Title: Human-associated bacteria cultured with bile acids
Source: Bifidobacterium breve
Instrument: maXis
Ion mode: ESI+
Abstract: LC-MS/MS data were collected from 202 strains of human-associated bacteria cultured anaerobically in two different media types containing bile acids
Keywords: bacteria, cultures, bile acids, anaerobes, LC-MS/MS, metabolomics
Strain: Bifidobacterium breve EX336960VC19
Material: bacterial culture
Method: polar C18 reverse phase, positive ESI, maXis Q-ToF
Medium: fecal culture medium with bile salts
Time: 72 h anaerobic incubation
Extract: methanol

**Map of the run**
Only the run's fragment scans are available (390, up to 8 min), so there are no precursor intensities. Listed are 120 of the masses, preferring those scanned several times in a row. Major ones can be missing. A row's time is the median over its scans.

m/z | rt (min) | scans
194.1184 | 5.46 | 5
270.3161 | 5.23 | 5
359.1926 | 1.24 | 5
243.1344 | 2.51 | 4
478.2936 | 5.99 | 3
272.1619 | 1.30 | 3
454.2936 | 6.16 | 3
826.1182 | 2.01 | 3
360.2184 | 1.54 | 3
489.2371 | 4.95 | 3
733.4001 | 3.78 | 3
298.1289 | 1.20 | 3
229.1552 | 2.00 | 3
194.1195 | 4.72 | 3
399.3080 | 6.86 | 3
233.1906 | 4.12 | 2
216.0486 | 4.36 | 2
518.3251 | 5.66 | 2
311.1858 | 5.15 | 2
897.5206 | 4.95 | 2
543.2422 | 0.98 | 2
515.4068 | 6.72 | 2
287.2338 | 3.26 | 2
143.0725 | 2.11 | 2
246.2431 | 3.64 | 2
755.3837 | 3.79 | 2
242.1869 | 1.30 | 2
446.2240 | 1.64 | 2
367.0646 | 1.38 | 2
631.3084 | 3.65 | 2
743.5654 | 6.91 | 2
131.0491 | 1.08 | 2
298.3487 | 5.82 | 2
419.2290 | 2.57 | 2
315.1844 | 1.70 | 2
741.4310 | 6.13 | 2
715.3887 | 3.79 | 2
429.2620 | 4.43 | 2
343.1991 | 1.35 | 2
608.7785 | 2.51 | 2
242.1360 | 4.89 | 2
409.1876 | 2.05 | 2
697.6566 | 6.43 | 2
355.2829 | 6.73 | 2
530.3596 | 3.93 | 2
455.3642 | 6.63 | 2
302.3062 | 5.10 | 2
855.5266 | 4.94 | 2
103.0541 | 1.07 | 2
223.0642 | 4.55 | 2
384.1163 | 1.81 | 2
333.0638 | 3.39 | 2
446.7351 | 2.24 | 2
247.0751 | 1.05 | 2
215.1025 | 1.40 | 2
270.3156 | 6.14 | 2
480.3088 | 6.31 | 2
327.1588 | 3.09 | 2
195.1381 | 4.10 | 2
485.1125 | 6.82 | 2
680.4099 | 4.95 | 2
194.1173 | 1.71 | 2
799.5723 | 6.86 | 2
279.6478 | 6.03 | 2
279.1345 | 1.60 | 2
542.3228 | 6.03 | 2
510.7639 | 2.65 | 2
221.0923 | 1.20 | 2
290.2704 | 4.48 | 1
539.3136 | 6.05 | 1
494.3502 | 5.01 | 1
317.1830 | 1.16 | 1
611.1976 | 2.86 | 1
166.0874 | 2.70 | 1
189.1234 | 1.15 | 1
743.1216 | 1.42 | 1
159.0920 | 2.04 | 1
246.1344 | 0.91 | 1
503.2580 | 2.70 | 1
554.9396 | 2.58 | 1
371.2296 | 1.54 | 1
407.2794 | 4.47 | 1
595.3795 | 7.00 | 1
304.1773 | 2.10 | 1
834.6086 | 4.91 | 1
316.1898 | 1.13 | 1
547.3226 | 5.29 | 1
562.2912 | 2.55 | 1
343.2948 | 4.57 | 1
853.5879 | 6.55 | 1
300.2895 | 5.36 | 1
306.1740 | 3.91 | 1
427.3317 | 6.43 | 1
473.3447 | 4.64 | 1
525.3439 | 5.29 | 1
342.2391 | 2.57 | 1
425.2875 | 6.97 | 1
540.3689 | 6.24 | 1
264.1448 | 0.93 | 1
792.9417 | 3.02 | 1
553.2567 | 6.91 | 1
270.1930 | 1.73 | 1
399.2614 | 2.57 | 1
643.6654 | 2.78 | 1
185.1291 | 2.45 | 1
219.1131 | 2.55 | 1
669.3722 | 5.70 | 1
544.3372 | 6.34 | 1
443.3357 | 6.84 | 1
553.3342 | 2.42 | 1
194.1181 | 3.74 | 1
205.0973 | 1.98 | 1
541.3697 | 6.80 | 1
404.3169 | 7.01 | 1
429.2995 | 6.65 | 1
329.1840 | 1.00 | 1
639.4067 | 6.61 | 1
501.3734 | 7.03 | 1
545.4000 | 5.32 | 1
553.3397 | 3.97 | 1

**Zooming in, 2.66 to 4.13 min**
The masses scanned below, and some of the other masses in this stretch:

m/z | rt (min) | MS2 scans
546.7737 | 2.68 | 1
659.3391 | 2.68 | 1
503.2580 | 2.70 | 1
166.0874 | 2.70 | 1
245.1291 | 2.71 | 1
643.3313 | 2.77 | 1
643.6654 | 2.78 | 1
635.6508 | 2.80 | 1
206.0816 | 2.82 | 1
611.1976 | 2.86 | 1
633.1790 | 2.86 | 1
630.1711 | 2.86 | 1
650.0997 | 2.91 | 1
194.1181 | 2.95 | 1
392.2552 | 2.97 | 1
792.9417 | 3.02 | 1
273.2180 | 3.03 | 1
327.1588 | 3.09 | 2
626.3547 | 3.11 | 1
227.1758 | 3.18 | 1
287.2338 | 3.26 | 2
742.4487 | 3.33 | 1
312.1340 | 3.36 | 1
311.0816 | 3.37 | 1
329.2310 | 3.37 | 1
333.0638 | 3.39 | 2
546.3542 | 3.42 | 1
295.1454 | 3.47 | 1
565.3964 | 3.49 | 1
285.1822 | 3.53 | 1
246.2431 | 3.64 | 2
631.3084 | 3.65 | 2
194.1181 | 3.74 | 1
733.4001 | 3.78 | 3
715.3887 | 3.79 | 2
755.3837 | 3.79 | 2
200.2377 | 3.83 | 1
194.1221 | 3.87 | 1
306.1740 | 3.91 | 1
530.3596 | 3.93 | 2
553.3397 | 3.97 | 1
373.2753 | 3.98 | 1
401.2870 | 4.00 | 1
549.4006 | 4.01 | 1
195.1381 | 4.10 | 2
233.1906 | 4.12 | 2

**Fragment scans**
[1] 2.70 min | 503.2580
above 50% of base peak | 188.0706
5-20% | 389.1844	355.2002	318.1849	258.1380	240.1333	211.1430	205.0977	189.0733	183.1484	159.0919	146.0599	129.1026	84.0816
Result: By mass alone: 159.0919 C10H11N2+, 129.1026 C6H13N2O+, 84.0816 C5H10N+. Often a marker: 159.0919 (tryptophan immonium); isomers are possible. Formula: undetermined. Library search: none.

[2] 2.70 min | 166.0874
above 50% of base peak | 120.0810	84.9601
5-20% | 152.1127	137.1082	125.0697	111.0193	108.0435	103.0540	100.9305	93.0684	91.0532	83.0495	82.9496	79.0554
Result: [M+H]+ of C9H11NO2, probably Phenylalanine, NC(Cc1ccccc1)C(=O)O. A better scan would help confirm this.
Candidates for C9H11NO2 [M+H]+, with the chance of each:
- Phenylalanine, NC(Cc1ccccc1)C(=O)O, p=0.71
- other, p=0.29
Peaks:
- 83.0495 C5H7O+ loss of C4H5NO
- 103.0540 C8H7+ loss of CH5NO2
- 108.0435 C6H6NO+ loss of C3H6O
- 120.0810 C8H10N+ phenylalanine immonium

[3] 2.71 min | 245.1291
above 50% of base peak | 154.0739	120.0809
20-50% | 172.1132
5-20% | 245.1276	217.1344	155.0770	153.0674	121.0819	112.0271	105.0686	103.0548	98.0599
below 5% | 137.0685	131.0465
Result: Likely cyclo(L-Phe-D-Pro), O=C1NC(Cc2ccccc2)C(=O)N2CCCC12 or a close isomer (C14H16N2O2, [M+H]+). Class: Carboxylic acids and derivatives.
Peaks:
- 98.0599 C5H8NO+ loss of C9H9NO
- 103.0548 C8H7+ loss of C6H10N2O2
- 120.0809 C8H10N+ loss of C6H7NO2
- 154.0739 C7H10N2O2+•
- 217.1344 C13H17N2O+ loss of CO
- 245.1276 C14H17N2O2+ precursor

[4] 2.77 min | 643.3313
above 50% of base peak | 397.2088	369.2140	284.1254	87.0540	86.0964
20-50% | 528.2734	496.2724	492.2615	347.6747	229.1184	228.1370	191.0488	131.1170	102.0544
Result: By mass alone: 102.0544 C4H8NO2+, 86.0964 C5H12N+. Often a marker: 86.0964 (leucine or isoleucine immonium); isomers are possible. Formula: undetermined. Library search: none.

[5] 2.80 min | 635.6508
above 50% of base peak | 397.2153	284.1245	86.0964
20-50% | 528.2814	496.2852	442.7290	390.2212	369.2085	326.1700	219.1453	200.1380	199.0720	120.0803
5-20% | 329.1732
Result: By mass alone: 120.0803 C8H10N+, 86.0964 C5H12N+. Often a marker: 120.0803 (phenylalanine immonium), 86.0964 (leucine or isoleucine immonium); isomers are possible. Formula: undetermined. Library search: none.

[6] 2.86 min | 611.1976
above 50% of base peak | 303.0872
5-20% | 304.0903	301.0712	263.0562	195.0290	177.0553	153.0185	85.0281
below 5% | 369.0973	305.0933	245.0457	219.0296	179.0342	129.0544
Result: [M+H]+ of C28H34O15; a weak lead is Hesperidin, COc1ccc(C2CC(=O)c3c(O)cc(OC4OC(COC5OC(C)C(O)C(O)C5O)C(O)C(O)C4O)cc3O2)cc1O or something close to it. Class: Flavonoids.
Peaks:
- 85.0281 C4H5O2+
- 129.0544 C6H9O3+
- 153.0185 C7H5O4+
- 177.0553 C10H9O3+
- 195.0290 C9H7O5+
- 263.0562 C13H11O6+
- 301.0712 C16H13O6+
- 303.0872 C16H15O6+

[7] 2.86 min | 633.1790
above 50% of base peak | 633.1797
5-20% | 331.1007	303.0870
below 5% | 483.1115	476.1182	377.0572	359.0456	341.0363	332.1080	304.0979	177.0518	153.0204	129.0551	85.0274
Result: Elutes with scan 6, and the two masses fit one molecule, C28H34O15, as [M+H]+ there and [M+Na]+ here. Likely Hesperidin, COc1ccc(C2CC(=O)c3c(O)cc(OC4OC(COC5OC(C)C(O)C(O)C5O)C(O)C(O)C4O)cc3O2)cc1O or a close isomer (C28H34O15, [M+Na]+). Class: Flavonoids.
Candidates for C28H34O15 [M+Na]+, with the chance of each:
- Hesperidin, COc1ccc(C2CC(=O)c3c(O)cc(OC4OC(COC5OC(C)C(O)C(O)C5O)C(O)C(O)C4O)cc3O2)cc1O, p=0.29
- Neohesperidin, COc1ccc(C2CC(=O)c3c(O)cc(OC4OC(CO)C(O)C(O)C4OC4OC(C)C(O)C(O)C4O)cc3O2)cc1O, p=0.10
- COc1cc(C2CC(=O)c3c(O)cc(OC4OC(CO)C(O)C(O)C4OC4OC(C)C(O)C(O)C4O)cc3O2)ccc1O, p=0.04
- other, p=0.57
Peaks:
- 129.0551 C6H9O3+
- 177.0518 C8H10NaO3+
- 303.0870 C16H15O6+
- 359.0456 C10H15O14+
- 377.0572 C10H17O15+
- 476.1182 C19H24O14+•
- 633.1797 C28H34NaO15+ precursor

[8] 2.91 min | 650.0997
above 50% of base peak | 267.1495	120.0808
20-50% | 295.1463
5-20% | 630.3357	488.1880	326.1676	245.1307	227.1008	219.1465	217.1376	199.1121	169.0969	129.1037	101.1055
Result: By mass alone: 120.0808 C8H10N+. Often a marker: 120.0808 (phenylalanine immonium); isomers are possible. Formula: undetermined. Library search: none.

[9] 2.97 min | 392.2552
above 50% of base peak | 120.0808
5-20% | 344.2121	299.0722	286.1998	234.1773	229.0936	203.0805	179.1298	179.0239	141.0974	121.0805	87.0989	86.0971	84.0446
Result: Tentative composition C21H34N3O4+.
Candidates for C21H33N3O4 [M+H]+, with the chance of each:
- Phe-Ile-Ile, CCC(C)C(NC(=O)C(NC(=O)C(N)Cc1ccccc1)C(C)CC)C(=O)O, p=0.21
- Leu-Phe-Leu, CC(C)CC(N)C(=O)NC(Cc1ccccc1)C(=O)NC(CC(C)C)C(=O)O, p=0.08
- Phe-Ile-Leu, CCC(C)C(NC(=O)C(N)Cc1ccccc1)C(=O)NC(CC(C)C)C(=O)O, p=0.07
- Phe-Leu-Ile, CCC(C)C(NC(=O)C(CC(C)C)NC(=O)C(N)Cc1ccccc1)C(=O)O, p=0.06
- Ile-Phe-Ile, CCC(C)C(N)C(=O)NC(Cc1ccccc1)C(=O)NC(C(=O)O)C(C)CC, p=0.05
- other, p=0.53
Peaks:
- 84.0446 C4H6NO+
- 86.0971 C5H12N+
- 120.0808 C8H10N+
- 179.1298 C11H17NO+•
- 203.0805 C11H11N2O2+ loss of C10H23NO2
- 286.1998 C15H28NO4+ loss of C6H6N2

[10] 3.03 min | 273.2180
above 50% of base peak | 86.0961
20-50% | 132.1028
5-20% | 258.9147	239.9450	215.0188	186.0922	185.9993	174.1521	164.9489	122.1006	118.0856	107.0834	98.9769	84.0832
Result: Tentative composition C14H29N2O3+. Class: Carboxylic acids and derivatives.
Candidates for C14H28N2O3 [M+H]+, with the chance of each:
- 2-(heptylcarbamoylamino)-4-methylpentanoic acid, CCCCCCCNC(=O)NC(CC(C)C)C(=O)O, p=0.05
- 2-(heptan-2-ylcarbamoylamino)hexanoic acid, CCCCCC(C)NC(=O)NC(CCCC)C(=O)O, p=0.04
- 4-methyl-2-(5-methylhexylcarbamoylamino)pentanoic acid, CC(C)CCCCNC(=O)NC(CC(C)C)C(=O)O, p=0.04
- 2-(heptan-2-ylcarbamoylamino)-4-methylpentanoic acid, CCCCCC(C)NC(=O)NC(CC(C)C)C(=O)O, p=0.04
- 2-(4-methylhexan-2-ylcarbamoylamino)hexanoic acid, CCCCC(NC(=O)NC(C)CC(C)CC)C(=O)O, p=0.04
- other, p=0.79
Peaks:
- 86.0961 C5H12N+ loss of C9H17NO3
- 118.0856 C5H12NO2+ loss of C9H17NO
- 132.1028 C6H14NO2+ loss of C8H15NO

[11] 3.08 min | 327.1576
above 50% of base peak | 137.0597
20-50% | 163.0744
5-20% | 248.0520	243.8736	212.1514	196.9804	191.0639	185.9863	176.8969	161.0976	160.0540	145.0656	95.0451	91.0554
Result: Tentative composition C18H24NaO4+. Much of the strong signal is not assigned to this ion.

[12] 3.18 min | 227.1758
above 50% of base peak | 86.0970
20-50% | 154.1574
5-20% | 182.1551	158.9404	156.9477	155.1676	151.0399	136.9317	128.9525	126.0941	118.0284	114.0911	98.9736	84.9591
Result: Tentative composition C12H23N2O2+. Class: Carboxylic acids and derivatives.
Peaks:
- 86.0970 C5H12N+ loss of C7H11NO2
- 114.0911 C6H12NO+ loss of C6H11NO

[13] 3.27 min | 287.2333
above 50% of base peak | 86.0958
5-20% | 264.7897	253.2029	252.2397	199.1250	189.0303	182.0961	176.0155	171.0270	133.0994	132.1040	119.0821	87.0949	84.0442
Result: Tentative composition C15H31N2O3+. Class: Carboxylic acids and derivatives.
Peaks:
- 84.0442 C4H6NO+
- 86.0958 C5H12N+
- 119.0821 C4H11N2O2+ loss of C11H20O

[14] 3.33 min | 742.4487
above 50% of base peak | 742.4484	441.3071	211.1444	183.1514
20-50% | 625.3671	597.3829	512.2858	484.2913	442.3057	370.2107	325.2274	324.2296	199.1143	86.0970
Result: [M+H]+ of C38H59N7O8; a weak lead is CCC(C)C(NC(=O)C(NC(=O)C1CCCN1C(=O)C(Cc1ccccc1)NC(=O)C1CCCN1C(=O)CN)C(C)CC)C(=O)NC(C(=O)O)C(C)C or something close to it. A better scan would help confirm this.
Candidates for C38H59N7O8 [M+H]+, with the chance of each:
- CCC(C)C(NC(=O)C(NC(=O)C1CCCN1C(=O)C(Cc1ccccc1)NC(=O)C1CCCN1C(=O)CN)C(C)CC)C(=O)NC(C(=O)O)C(C)C, p=0.38
- CCC(C)C(NC(=O)C1CCCN1C(=O)C(Cc1ccccc1)NC(=O)C1CCCN1C(=O)CN)C(=O)NC(CC(C)C)C(=O)NC(C(=O)O)C(C)C, p=0.11
- other, p=0.51
Peaks:
- 86.0970 C5H12N+
- 211.1444 C11H19N2O2+
- 325.2274 C21H29N2O+
- 441.3071 C22H41N4O5+
- 442.3057 C26H40N3O3+
- 512.2858 C27H38N5O5+
- 742.4484 C38H60N7O8+ precursor

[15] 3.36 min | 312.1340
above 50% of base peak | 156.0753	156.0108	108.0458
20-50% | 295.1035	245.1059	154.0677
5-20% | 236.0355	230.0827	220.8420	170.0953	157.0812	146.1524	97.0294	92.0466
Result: Composition C17H18N3O3+; not identified further. A better scan would help confirm this.

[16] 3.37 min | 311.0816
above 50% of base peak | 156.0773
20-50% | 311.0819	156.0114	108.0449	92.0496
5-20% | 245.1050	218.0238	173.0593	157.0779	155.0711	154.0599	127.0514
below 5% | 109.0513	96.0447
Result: [M+H]+ of C12H14N4O4S, probably Sulfadimethoxine, COc1cc(NS(=O)(=O)c2ccc(N)cc2)nc(OC)n1. Class: Benzene and substituted derivatives.
Candidates for C12H14N4O4S [M+H]+, with the chance of each:
- Sulfadimethoxine, COc1cc(NS(=O)(=O)c2ccc(N)cc2)nc(OC)n1, p=0.78
- sulphamoprine, COc1cc(OC)nc(NS(=O)(=O)c2ccc(N)cc2)n1, p=0.09
- Sulfadoxine, COc1ncnc(NS(=O)(=O)c2ccc(N)cc2)c1OC, p=0.05
- other, p=0.08
Peaks:
- 92.0496 C6H6N+ from *c1ccc(N)cc1
- 96.0447 C5H6NO+
- 108.0449 C6H6NO+
- 109.0513 C4H5N4+
- 155.0711 C8H11O3+ loss of C4H4N4OS
- 156.0114 C6H6NO2S+ from *S(=O)(=O)c1ccc(N)cc1
- 156.0773 C6H10N3O2+ from *Nc1cc(OC)nc(OC)n1
- 218.0238 C6H8N3O4S+ from *S(=O)(=O)Nc1cc(OC)nc(OC)n1
- 311.0819 C12H15N4O4S+ precursor

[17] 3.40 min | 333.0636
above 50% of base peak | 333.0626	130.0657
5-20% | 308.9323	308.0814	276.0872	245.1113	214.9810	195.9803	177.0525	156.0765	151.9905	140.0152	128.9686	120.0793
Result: Appears at about the same time as scan 16, and the two masses fit one molecule, C12H14N4O4S, as [M+H]+ there and [M+Na]+ here. Likely Sulfadimethoxine, COc1cc(NS(=O)(=O)c2ccc(N)cc2)nc(OC)n1 or a close isomer (C12H14N4O4S, [M+Na]+). This ion alone may not settle the call.
Peaks:
- 120.0793 C6H11NNa+
- 130.0657 C9H8N+
- 156.0765 C6H10N3O2+ loss of C6H4NNaO2S
- 177.0525 C8H10NaO3+ loss of C4H4N4OS
- 333.0626 C12H14N4NaO4S+ precursor

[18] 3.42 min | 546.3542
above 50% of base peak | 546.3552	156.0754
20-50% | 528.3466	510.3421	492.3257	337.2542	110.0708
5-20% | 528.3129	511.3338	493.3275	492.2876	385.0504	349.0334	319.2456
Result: Composition C30H48N3O6+; not identified further.

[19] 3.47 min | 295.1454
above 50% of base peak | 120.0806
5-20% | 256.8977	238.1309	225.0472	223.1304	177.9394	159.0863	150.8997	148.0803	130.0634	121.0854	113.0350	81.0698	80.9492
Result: Tentative composition C18H19N2O2+.
Peaks:
- 81.0698 C6H9+
- 113.0350 C4H5N2O2+ loss of C14H14
- 120.0806 C8H10N+ loss of C10H9NO2

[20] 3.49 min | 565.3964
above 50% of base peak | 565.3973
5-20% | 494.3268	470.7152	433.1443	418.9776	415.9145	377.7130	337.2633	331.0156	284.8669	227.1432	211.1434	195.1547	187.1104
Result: Composition C30H53N4O6+; not identified further. A better scan would help confirm this.

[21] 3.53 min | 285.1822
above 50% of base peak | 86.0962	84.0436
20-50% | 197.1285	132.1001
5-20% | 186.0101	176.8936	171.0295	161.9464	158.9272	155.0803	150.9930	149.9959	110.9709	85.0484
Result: Ion C14H25N2O4+, likely [M+H]+ of C14H24N2O4; structure open. A better scan would help confirm this.
Peaks:
- 84.0436 C4H6NO+
- 86.0962 C5H12N+ loss of C9H13NO4
- 197.1285 C10H17N2O2+ loss of C4H8O2

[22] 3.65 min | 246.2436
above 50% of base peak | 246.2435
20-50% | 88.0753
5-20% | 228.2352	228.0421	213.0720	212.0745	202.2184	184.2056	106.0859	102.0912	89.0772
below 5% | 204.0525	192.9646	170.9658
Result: Composition C14H32NO2+; not identified further.

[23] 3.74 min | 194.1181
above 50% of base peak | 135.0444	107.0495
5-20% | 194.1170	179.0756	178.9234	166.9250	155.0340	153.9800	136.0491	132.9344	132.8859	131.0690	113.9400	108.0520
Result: Composition C11H16NO2+; not identified further. A better scan would help confirm this.
Peaks:
- 107.0495 C7H7O+ loss of C4H9NO
- 135.0444 C8H7O2+ loss of C3H9N
- 194.1170 C11H16NO2+ precursor

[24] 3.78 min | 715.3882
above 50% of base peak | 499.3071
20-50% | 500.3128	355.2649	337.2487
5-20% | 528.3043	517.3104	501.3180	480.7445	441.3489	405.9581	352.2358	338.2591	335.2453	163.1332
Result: Tentative composition C36H59O14+. This ion alone may not settle the call.

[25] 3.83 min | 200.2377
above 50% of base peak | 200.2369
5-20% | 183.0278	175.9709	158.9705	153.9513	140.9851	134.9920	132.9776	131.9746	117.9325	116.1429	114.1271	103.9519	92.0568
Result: Tentative composition C13H30N+.

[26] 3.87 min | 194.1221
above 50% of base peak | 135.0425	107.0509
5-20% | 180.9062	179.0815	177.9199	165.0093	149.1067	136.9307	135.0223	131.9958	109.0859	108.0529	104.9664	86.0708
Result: Formula: undetermined. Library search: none.

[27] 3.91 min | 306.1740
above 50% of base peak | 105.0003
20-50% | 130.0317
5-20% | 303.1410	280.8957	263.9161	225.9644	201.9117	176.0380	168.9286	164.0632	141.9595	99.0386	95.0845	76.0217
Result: Tentative composition C14H28NO4S+.
Candidates for C14H24O4S [M+NH4]+, with the chance of each:
- CC1CCC(C(C)C)C(OC(=O)C2OC(O)CS2)C1, p=0.14
- other, p=0.86
Peaks:
- 76.0217 C2H6NS+
- 105.0003 C3H5O2S+
- 130.0317 C5H8NOS+ loss of C9H20O3
- 176.0380 C6H10NO3S+ loss of C8H18O

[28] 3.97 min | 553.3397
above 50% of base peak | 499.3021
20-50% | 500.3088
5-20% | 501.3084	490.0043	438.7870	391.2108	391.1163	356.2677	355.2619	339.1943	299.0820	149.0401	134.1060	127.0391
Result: Composition C30H49O9+; not identified further. A better scan would help confirm this.

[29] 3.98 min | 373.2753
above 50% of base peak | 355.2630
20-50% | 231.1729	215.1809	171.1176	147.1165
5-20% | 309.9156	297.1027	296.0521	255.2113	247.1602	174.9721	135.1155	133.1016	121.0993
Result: Composition C24H37O3+; not identified further.

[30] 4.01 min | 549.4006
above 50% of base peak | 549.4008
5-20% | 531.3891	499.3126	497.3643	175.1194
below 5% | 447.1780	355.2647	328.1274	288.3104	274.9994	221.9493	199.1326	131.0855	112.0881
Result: Composition C30H53N4O5+; not identified further. A better scan would help confirm this.

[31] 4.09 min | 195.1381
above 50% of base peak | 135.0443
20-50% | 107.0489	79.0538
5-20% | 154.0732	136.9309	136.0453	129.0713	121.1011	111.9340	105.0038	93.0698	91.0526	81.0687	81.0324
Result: Composition C12H19O2+; not identified further. Much of the strong signal is not assigned to this ion.

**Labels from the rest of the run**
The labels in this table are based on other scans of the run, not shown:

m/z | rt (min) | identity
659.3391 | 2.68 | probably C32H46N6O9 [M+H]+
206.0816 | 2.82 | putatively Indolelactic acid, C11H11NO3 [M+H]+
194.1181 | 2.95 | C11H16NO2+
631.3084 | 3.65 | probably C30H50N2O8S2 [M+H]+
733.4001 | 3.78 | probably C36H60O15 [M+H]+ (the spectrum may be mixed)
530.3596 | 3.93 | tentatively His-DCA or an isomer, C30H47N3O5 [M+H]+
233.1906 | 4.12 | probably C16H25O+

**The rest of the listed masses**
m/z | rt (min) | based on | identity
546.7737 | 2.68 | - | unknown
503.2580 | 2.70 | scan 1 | unknown
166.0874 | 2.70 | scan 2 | likely Phenylalanine, C9H11NO2 [M+H]+
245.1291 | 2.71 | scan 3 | likely cyclo(L-Phe-D-Pro) or an isomer, C14H16N2O2 [M+H]+
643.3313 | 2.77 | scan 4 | unknown
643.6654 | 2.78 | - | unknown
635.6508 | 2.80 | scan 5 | unknown
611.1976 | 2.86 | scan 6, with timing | probably [M+H]+ of the molecule that gives 633.1790 (likely Hesperidin or an isomer)
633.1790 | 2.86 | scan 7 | likely Hesperidin or an isomer, C28H34O15 [M+Na]+
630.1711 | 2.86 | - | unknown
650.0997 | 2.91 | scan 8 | unknown
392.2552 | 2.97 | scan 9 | tentatively C21H34N3O4+
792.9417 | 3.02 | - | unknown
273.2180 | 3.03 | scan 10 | tentatively C14H29N2O3+
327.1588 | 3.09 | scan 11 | tentatively C18H24NaO4+ (the spectrum may be mixed)
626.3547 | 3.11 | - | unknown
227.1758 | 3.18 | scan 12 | tentatively C12H23N2O2+
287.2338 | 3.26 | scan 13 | tentatively C15H31N2O3+
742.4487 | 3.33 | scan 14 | tentatively CCC(C)C(NC(=O)C(NC(=O)C1CCCN1C(=O)C(Cc1ccccc1)NC(=O)C1CCCN1C(=O)CN)C(C)CC)C(=O)NC(C(=O)O)C(C)C or an isomer, C38H59N7O8 [M+H]+
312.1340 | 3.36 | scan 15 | probably C17H18N3O3+
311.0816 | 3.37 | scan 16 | likely Sulfadimethoxine, C12H14N4O4S [M+H]+, often an added standard
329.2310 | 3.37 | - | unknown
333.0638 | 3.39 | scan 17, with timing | probably [M+Na]+ of the molecule that gives 311.0816 (likely Sulfadimethoxine), often an added standard
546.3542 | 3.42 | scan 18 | probably C30H48N3O6+
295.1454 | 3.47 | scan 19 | tentatively C18H19N2O2+
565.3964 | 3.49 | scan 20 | probably C30H53N4O6+
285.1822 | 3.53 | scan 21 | probably C14H24N2O4 [M+H]+
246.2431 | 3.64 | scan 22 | probably C14H32NO2+
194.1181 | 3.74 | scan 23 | probably C11H16NO2+
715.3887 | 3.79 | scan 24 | tentatively C36H59O14+
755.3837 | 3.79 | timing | probably [M+Na]+ of the molecule that gives 733.4001 (C36H60O15)
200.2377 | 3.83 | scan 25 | tentatively C13H30N+
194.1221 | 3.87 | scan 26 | unknown
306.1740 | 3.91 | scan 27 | tentatively C14H28NO4S+
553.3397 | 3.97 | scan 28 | probably C30H49O9+
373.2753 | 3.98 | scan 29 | probably C24H37O3+
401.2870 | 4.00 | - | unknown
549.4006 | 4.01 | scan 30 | probably C30H53N4O5+
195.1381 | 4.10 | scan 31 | probably C12H19O2+ (the spectrum may be mixed)

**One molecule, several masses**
- At 2.86 min, 2 masses probably come from one molecule, likely Hesperidin or an isomer (C28H34O15): 633.1790 [M+Na]+ and 611.1976 [M+H]+.
- At 3.37 min, 2 masses probably come from one molecule, likely Sulfadimethoxine (C12H14N4O4S), often an added standard: 311.0816 [M+H]+ and 333.0638 [M+Na]+.
- At 3.78 min, 2 masses probably come from one molecule, C36H60O15: 733.4001 [M+H]+ and 755.3837 [M+Na]+.